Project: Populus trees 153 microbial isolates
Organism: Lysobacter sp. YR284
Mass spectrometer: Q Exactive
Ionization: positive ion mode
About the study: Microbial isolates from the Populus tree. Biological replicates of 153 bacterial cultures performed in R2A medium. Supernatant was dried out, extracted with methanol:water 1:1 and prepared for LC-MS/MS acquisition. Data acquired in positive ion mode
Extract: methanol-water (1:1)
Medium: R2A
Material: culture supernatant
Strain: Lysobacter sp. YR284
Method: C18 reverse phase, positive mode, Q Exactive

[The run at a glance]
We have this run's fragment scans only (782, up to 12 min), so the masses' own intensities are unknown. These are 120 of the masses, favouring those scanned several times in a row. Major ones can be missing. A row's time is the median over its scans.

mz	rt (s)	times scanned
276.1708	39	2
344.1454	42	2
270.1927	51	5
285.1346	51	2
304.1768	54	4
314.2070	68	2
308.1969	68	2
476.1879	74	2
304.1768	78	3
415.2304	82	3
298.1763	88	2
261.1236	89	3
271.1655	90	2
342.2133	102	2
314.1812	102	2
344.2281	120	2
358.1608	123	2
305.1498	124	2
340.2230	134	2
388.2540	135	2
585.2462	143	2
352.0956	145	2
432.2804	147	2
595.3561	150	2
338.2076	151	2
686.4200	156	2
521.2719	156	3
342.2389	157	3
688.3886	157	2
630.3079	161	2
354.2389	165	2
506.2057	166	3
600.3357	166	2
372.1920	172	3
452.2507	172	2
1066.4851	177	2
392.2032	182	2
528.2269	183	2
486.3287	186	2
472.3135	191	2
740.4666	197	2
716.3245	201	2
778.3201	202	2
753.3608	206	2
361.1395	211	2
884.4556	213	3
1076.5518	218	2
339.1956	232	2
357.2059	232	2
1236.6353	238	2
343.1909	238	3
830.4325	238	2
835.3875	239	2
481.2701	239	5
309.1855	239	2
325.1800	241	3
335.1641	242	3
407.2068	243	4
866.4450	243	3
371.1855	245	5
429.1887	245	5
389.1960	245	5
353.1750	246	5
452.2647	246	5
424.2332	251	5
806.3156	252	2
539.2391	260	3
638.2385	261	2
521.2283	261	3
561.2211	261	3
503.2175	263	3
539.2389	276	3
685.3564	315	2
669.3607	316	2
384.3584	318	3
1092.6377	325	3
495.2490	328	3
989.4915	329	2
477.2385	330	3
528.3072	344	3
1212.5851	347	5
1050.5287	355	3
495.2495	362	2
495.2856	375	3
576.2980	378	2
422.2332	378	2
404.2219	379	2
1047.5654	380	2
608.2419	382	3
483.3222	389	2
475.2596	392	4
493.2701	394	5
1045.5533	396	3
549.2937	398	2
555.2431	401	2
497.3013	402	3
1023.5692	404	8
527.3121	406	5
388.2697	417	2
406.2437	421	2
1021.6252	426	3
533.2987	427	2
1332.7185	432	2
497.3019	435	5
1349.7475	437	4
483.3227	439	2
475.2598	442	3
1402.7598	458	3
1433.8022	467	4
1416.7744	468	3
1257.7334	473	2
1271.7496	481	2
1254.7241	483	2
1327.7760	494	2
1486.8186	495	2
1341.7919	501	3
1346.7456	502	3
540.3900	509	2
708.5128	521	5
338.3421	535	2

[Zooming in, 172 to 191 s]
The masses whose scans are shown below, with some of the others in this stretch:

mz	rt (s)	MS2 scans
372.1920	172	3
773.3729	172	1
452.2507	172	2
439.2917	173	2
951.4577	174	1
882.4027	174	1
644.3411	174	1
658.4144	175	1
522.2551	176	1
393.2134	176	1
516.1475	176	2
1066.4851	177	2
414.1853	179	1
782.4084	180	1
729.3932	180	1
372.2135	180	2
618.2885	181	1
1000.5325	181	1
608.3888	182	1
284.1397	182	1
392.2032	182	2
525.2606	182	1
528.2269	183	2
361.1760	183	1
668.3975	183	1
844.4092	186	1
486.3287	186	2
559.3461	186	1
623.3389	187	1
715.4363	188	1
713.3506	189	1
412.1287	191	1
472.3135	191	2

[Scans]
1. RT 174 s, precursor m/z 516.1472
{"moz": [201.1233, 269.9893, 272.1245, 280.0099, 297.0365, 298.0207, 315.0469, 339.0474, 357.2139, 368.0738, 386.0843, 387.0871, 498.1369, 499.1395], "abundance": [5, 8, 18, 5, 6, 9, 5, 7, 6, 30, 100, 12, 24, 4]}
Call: Tentative formulas, best first: C21H30N3O8S2+ 0.15. Mass differences fit H2O to 498.1369.

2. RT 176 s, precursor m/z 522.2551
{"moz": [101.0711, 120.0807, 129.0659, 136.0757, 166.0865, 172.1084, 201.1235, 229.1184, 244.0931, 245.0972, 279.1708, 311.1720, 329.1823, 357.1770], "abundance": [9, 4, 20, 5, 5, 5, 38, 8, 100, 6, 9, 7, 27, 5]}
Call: Ion C24H36N5O8+, likely [M+H]+ of C24H35N5O8; structure open. Confidence 0.74.
Assigned peaks:
  357.1770 = C15H25N4O6+ loss of C9H11NO2
  329.1823 = C14H25N4O5+ loss of C10H11NO3
  311.1720 = C14H23N4O4+
  279.1708 = C15H23N2O3+
  244.0931 = C9H14N3O5+
  229.1184 = C10H17N2O4+
  201.1235 = C9H17N2O3+
  172.1084 = C7H14N3O2+
  166.0865 = C9H12NO2+
  136.0757 = C8H10NO+
  129.0659 = C5H9N2O2+
  120.0807 = C8H10N+
  101.0711 = C4H9N2O+

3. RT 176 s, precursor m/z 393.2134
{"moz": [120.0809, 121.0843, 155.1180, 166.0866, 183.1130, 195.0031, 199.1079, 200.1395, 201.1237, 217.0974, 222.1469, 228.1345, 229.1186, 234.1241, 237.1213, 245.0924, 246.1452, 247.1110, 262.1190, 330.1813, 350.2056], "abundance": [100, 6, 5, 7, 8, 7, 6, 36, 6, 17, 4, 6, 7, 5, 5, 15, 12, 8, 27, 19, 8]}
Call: Ion C19H29N4O5+, likely [M+H]+ of C19H28N4O5; structure open. Confidence 0.94. Class: Polypeptides.
Ranked candidates for C19H28N4O5 [M+H]+:
  0.12 Phe-Asn-Ile, CCC(C)C(NC(=O)C(CC(N)=O)NC(=O)C(N)Cc1ccccc1)C(=O)O
  0.04 Phe-Asn-Leu, CC(C)CC(NC(=O)C(CC(N)=O)NC(=O)C(N)Cc1ccccc1)C(=O)O
  0.84 none of these
Assigned peaks:
  330.1813 = C18H24N3O3+ loss of CH5NO2
  262.1190 = C13H16N3O3+ loss of C6H13NO2
  246.1452 = C10H20N3O4+ loss of C9H9NO
  245.0924 = C13H13N2O3+ loss of C6H16N2O2
  234.1241 = C12H16N3O2+ loss of C7H13NO3
  229.1186 = C10H17N2O4+ loss of C9H12N2O
  228.1345 = C10H18N3O3+ loss of C9H11NO2
  217.0974 = C12H13N2O2+ loss of C7H16N2O3
  201.1237 = C9H17N2O3+ loss of C10H12N2O2
  200.1395 = C9H18N3O2+ loss of C10H11NO3
  199.1079 = C9H15N2O3+ loss of C10H14N2O2
  183.1130 = C9H15N2O2+
  166.0866 = C9H12NO2+
  155.1180 = C8H15N2O+
  120.0809 = C8H10N+

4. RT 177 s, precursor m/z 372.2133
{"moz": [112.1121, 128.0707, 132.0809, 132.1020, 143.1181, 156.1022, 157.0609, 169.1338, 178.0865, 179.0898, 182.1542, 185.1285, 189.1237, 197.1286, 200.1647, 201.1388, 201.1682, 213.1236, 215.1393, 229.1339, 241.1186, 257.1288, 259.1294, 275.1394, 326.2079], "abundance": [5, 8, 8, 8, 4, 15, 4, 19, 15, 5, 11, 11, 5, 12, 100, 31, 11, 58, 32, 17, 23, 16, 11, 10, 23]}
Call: Ion C17H30N3O6+, likely [M+H]+ of C17H29N3O6; structure open. Confidence 0.94.
Assigned peaks:
  326.2079 = C16H28N3O4+ loss of CH2O2
  275.1394 = C15H19N2O3+
  259.1294 = C11H19N2O5+ loss of C6H11NO
  257.1288 = C15H17N2O2+
  241.1186 = C11H17N2O4+ loss of C6H13NO2
  229.1339 = C14H17N2O+
  215.1393 = C10H19N2O3+ loss of C7H11NO3
  213.1236 = C10H17N2O3+ loss of C7H13NO3
  201.1388 = C13H17N2+
  200.1647 = C11H22NO2+ loss of C6H8N2O4
  197.1286 = C10H17N2O2+ loss of C7H13NO4
  189.1237 = C8H17N2O3+ loss of C9H13NO3
  185.1285 = C9H17N2O2+ loss of C8H13NO4
  182.1542 = C11H20NO+ loss of C6H10N2O5
  178.0865 = C10H12NO2+ loss of C7H18N2O4
  169.1338 = C9H17N2O+
  157.0609 = C6H9N2O3+
  156.1022 = C8H14NO2+
  143.1181 = C7H15N2O+
  132.1020 = C6H14NO2+
  132.0809 = C9H10N+
  128.0707 = C6H10NO2+
  112.1121 = C7H14N+

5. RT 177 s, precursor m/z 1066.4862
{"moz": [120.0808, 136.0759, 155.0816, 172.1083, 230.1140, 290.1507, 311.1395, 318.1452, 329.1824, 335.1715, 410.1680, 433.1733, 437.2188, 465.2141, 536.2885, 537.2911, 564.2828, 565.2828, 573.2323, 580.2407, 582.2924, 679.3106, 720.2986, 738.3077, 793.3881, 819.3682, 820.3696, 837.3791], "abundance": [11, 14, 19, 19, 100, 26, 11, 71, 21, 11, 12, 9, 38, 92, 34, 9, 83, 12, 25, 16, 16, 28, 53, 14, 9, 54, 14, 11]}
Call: By mass alone: 172.1083 C7H14N3O2+, 155.0816 C7H11N2O2+, 136.0759 C8H10NO+, 120.0808 C8H10N+.

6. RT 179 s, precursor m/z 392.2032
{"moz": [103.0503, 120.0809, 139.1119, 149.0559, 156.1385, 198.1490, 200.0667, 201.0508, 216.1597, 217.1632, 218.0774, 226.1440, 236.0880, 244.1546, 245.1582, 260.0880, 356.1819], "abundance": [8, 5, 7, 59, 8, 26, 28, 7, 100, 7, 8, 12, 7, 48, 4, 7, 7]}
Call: By mass alone: 156.1385 C9H18NO+, 139.1119 C9H15O+, 103.0503 C3H7N2O2+.

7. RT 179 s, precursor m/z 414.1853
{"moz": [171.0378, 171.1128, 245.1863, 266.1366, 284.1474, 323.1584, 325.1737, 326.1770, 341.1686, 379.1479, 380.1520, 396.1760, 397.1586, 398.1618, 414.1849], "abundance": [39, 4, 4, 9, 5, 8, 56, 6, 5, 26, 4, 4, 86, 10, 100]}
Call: Tentative formulas, best first: C16H29N3NaO8+ 0.45. Mass differences fit NH3 to 397.1586, H2O + NH3 to 379.1479.

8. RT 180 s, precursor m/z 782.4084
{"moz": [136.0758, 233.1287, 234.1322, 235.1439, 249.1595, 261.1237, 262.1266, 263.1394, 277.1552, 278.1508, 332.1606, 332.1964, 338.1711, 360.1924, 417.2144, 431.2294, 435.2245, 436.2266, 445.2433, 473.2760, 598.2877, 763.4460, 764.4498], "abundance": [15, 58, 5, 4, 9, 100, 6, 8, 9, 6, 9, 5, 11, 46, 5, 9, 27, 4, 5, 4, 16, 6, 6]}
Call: Ion C39H56N7O10+, likely [M+H]+ of C39H55N7O10; structure open. Confidence 0.72.
Ranked candidates for C39H55N7O10 [M+H]+:
  0.18 CCC(C)C(N)C(=O)NC(CCC(=O)O)C(=O)N1CCCC1C(=O)NC(Cc1ccc(O)cc1)C(=O)NC(Cc1ccc(O)cc1)C(=O)NC(C(N)=O)C(C)C
  0.05 CC(C)CC(N)C(=O)NC(CC(N)=O)C(=O)NC(CC(C)C)C(=O)NC(Cc1ccc(O)cc1)C(=O)N1CCCC1C(=O)NC(Cc1ccc(O)cc1)C(=O)O
  0.77 none of these
Assigned peaks:
  598.2877 = C30H40N5O8+ loss of C9H16N2O2
  417.2144 = C21H29N4O5+
  338.1711 = C16H24N3O5+
  332.1964 = C18H26N3O3+
  332.1606 = C17H22N3O4+
  278.1508 = C14H20N3O3+
  277.1552 = C15H21N2O3+
  263.1394 = C14H19N2O3+
  261.1237 = C14H17N2O3+
  249.1595 = C14H21N2O2+
  235.1439 = C13H19N2O2+
  233.1287 = C13H17N2O2+
  136.0758 = C8H10NO+

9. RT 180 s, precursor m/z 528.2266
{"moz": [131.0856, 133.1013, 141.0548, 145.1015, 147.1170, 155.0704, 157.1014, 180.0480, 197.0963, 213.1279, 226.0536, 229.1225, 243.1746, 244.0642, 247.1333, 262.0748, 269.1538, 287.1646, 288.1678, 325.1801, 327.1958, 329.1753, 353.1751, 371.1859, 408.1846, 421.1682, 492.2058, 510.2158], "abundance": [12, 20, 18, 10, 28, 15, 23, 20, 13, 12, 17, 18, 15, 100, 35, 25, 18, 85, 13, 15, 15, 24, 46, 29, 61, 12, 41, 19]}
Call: Best ion formula, uncertain: C25H38NO9S+. Confidence 0.56.
Assigned peaks:
  510.2158 = C25H36NO8S+ loss of H2O
  492.2058 = C25H34NO7S+ loss of 2 H2O
  421.1682 = C22H29O6S+ loss of C3H9NO3
  408.1846 = C21H30NO5S+ loss of C4H8O4
  371.1859 = C22H27O5+
  353.1751 = C22H25O4+
  329.1753 = C20H25O4+ loss of C5H13NO5S
  327.1958 = C21H27O3+
  325.1801 = C21H25O3+
  287.1646 = C18H23O3+
  269.1538 = C18H21O2+
  262.0748 = C10H16NO5S+
  247.1333 = C15H19O3+
  244.0642 = C10H14NO4S+
  243.1746 = C17H23O+
  229.1225 = C15H17O2+
  226.0536 = C10H12NO3S+
  213.1279 = C15H17O+
  197.0963 = C14H13O+
  180.0480 = C9H10NOS+
  157.1014 = C12H13+
  155.0704 = C8H11O3+
  147.1170 = C11H15+
  145.1015 = C11H13+
  141.0548 = C7H9O3+
  133.1013 = C10H13+
  131.0856 = C10H11+

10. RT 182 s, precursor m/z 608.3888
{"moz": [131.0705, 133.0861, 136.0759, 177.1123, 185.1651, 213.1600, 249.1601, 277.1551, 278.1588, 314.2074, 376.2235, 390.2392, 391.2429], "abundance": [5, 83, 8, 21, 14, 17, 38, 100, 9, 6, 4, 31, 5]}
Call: Tentative formulas, best first: C32H54N3O8+ 0.35. By mass alone: 136.0759 C8H10NO+, 133.0861 C6H13O3+, 131.0705 C6H11O3+. Possible markers: 133.0861 (polyethylene glycol unit).

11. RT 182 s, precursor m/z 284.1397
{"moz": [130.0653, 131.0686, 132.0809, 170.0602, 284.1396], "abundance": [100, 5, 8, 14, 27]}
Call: Level 2: cyclo(L-Trp-L-Pro) | C16H17N3O2 | [M+H]+ | O=C1NC(Cc2c[nH]c3ccccc23)C(=O)N2CCCC12.
Assigned peaks:
  284.1396 = C16H18N3O2+ (precursor)
  170.0602 = C11H8NO+ loss of C5H10N2O
  132.0809 = C9H10N+ (*Cc1c[nH]c2ccccc12)
  130.0653 = C9H8N+ indolylmethyl (quinolinium)

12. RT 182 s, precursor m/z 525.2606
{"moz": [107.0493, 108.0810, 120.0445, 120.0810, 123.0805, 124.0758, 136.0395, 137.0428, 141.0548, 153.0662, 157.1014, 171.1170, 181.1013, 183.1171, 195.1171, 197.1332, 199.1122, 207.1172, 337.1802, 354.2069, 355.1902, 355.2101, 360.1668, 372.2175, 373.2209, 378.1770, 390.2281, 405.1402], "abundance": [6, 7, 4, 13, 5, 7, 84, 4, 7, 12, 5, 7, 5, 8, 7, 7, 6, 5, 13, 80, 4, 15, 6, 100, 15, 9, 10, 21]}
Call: By mass alone: 171.1170 C13H15+, 153.0662 C7H9N2O2+, 141.0548 C7H9O3+, 124.0758 C7H10NO+, 120.0810 C8H10N+, 108.0810 C7H10N+, 107.0493 C7H7O+.

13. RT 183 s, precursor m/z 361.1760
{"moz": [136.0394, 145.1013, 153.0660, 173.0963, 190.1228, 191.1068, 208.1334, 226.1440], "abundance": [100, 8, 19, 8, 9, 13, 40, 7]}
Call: Best ion formula, uncertain: C19H25N2O5+. Confidence 0.83.
Assigned peaks:
  226.1440 = C12H20NO3+ loss of C7H5NO2
  208.1334 = C12H18NO2+ loss of C7H7NO3
  191.1068 = C12H15O2+ loss of C7H10N2O3
  190.1228 = C12H16NO+ loss of C7H9NO4
  173.0963 = C12H13O+ loss of C7H12N2O4
  153.0660 = C7H9N2O2+
  145.1013 = C11H13+
  136.0394 = C7H6NO2+

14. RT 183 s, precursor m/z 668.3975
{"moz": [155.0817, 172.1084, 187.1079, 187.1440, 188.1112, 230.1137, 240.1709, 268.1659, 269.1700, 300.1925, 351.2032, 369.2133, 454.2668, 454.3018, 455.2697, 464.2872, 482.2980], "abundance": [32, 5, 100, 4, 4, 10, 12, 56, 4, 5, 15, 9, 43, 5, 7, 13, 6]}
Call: Ion C31H54N7O9+, likely [M+H]+ of C31H53N7O9; structure open. Confidence 0.86.
Assigned peaks:
  482.2980 = C23H40N5O6+ loss of C8H14N2O3
  454.2668 = C21H36N5O6+
  351.2032 = C17H27N4O4+
  268.1659 = C13H22N3O3+
  240.1709 = C12H22N3O2+
  230.1137 = C9H16N3O4+
  187.1440 = C9H19N2O2+
  187.1079 = C8H15N2O3+
  172.1084 = C7H14N3O2+
  155.0817 = C7H11N2O2+

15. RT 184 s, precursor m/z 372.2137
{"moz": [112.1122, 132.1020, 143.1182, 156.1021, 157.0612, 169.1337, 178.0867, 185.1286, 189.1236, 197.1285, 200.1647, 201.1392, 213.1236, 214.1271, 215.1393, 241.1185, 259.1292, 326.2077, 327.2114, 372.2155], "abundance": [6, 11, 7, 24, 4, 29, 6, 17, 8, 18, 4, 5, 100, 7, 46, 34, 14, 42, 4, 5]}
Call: Ion C17H30N3O6+, likely [M+H]+ of C17H29N3O6; structure open. Confidence 0.96.
Assigned peaks:
  372.2155 = C17H30N3O6+ (precursor)
  326.2077 = C16H28N3O4+ loss of CH2O2
  259.1292 = C11H19N2O5+ loss of C6H11NO
  241.1185 = C11H17N2O4+ loss of C6H13NO2
  215.1393 = C10H19N2O3+ loss of C7H11NO3
  213.1236 = C10H17N2O3+ loss of C7H13NO3
  201.1392 = C13H17N2+
  200.1647 = C11H22NO2+ loss of C6H8N2O4
  197.1285 = C10H17N2O2+ loss of C7H13NO4
  189.1236 = C8H17N2O3+ loss of C9H13NO3
  185.1286 = C9H17N2O2+ loss of C8H13NO4
  178.0867 = C10H12NO2+ loss of C7H18N2O4
  169.1337 = C9H17N2O+
  157.0612 = C6H9N2O3+
  156.1021 = C8H14NO2+
  143.1182 = C7H15N2O+
  132.1020 = C6H14NO2+
  112.1122 = C7H14N+

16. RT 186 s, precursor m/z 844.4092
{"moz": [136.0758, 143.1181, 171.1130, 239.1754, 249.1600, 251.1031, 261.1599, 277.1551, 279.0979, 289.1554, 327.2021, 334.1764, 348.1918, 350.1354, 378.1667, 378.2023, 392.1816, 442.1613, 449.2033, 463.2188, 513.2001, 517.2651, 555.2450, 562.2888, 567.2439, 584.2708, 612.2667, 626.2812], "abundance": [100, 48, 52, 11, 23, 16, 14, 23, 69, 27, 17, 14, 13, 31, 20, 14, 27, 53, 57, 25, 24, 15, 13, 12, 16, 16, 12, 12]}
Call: By mass alone: 171.1130 C8H15N2O2+, 143.1181 C7H15N2O+, 136.0758 C8H10NO+. Possible markers: 136.0758 (tyrosine immonium).

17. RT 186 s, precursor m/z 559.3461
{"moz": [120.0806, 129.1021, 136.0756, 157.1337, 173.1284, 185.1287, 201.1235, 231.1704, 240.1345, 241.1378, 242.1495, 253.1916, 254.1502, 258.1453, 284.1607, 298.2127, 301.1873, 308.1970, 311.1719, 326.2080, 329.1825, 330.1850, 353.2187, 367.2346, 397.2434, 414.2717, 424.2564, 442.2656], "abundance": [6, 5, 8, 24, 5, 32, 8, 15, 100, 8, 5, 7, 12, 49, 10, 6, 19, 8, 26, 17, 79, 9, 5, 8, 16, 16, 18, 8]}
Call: Ion C25H47N6O8+, likely [M+H]+ of C25H46N6O8; structure open. Confidence 0.91. Class: Carboxylic acids and derivatives.
Assigned peaks:
  442.2656 = C20H36N5O6+ loss of C5H11NO2
  424.2564 = C20H34N5O5+ loss of C5H13NO3
  414.2717 = C19H36N5O5+ loss of C6H11NO3
  397.2434 = C19H33N4O5+ loss of C6H14N2O3
  367.2346 = C18H31N4O4+ loss of C7H16N2O4
  329.1825 = C14H25N4O5+
  326.2080 = C16H28N3O4+
  311.1719 = C14H23N4O4+
  308.1970 = C16H26N3O3+
  301.1873 = C13H25N4O4+
  298.2127 = C15H28N3O3+
  284.1607 = C13H22N3O4+
  258.1453 = C11H20N3O4+
  254.1502 = C12H20N3O3+
  253.1916 = C14H25N2O2+
  242.1495 = C11H20N3O3+
  240.1345 = C11H18N3O3+
  231.1704 = C11H23N2O3+
  201.1235 = C9H17N2O3+
  185.1287 = C9H17N2O2+
  173.1284 = C8H17N2O2+
  157.1337 = C8H17N2O+
  136.0756 = C8H10NO+
  129.1021 = C6H13N2O+
  120.0806 = C8H10N+

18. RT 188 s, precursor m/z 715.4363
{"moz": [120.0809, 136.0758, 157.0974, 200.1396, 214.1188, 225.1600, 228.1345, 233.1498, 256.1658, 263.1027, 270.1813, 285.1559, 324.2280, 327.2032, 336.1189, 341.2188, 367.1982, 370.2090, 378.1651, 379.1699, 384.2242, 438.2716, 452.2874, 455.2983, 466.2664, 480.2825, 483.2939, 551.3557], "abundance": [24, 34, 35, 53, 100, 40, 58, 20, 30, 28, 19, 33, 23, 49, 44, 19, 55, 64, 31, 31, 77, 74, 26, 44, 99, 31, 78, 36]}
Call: By mass alone: 157.0974 C7H13N2O2+, 136.0758 C8H10NO+, 120.0809 C8H10N+. Possible markers: 136.0758 (tyrosine immonium), 120.0809 (phenylalanine immonium).

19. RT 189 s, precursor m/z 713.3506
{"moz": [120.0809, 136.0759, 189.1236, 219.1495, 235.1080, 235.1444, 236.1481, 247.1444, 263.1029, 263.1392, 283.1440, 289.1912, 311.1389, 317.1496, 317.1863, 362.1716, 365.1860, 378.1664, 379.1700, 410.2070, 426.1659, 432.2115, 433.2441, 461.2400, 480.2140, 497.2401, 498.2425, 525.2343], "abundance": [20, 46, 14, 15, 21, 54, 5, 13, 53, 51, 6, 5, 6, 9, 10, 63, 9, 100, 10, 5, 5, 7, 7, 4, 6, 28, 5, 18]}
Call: By mass alone: 136.0759 C8H10NO+, 120.0809 C8H10N+. Possible markers: 136.0759 (tyrosine immonium), 120.0809 (phenylalanine immonium).

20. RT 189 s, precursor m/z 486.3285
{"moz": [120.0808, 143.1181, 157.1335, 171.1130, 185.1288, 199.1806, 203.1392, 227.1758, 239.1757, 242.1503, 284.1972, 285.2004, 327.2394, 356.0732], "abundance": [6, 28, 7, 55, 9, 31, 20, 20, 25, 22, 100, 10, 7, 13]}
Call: Ion C23H44N5O6+, likely [M+H]+ of C23H43N5O6; structure open. Confidence 1.00.
Assigned peaks:
  327.2394 = C16H31N4O3+ loss of C7H13NO3
  284.1972 = C14H26N3O3+
  242.1503 = C11H20N3O3+
  239.1757 = C13H23N2O2+
  227.1758 = C12H23N2O2+
  203.1392 = C9H19N2O3+
  199.1806 = C11H23N2O+
  185.1288 = C9H17N2O2+
  171.1130 = C8H15N2O2+
  157.1335 = C8H17N2O+
  143.1181 = C7H15N2O+
  120.0808 = C8H10N+

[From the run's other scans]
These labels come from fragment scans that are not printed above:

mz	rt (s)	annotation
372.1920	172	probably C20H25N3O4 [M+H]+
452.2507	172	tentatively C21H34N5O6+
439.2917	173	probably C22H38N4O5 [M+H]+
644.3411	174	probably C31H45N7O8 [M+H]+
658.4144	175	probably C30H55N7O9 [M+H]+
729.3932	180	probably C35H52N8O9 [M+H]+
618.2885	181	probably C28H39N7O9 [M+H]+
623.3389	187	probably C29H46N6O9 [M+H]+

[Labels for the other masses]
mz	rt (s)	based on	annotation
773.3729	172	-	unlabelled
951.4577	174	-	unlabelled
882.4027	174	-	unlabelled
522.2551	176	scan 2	probably C24H35N5O8 [M+H]+
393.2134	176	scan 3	probably C19H28N4O5 [M+H]+
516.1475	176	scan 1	unlabelled
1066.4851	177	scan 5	unlabelled
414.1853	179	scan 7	unlabelled
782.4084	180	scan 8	probably C39H55N7O10 [M+H]+
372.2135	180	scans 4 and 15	probably C17H29N3O6 [M+H]+
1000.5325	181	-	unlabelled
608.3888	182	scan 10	unlabelled
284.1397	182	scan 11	putatively cyclo(L-Trp-L-Pro), C16H17N3O2 [M+H]+
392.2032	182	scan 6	unlabelled
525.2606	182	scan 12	unlabelled
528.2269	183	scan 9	tentatively C25H38NO9S+
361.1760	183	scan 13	tentatively C19H25N2O5+
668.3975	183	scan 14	probably C31H53N7O9 [M+H]+
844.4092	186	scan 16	unlabelled
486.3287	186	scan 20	probably C23H43N5O6 [M+H]+
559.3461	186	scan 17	probably C25H46N6O8 [M+H]+
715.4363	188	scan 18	unlabelled
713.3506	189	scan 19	unlabelled
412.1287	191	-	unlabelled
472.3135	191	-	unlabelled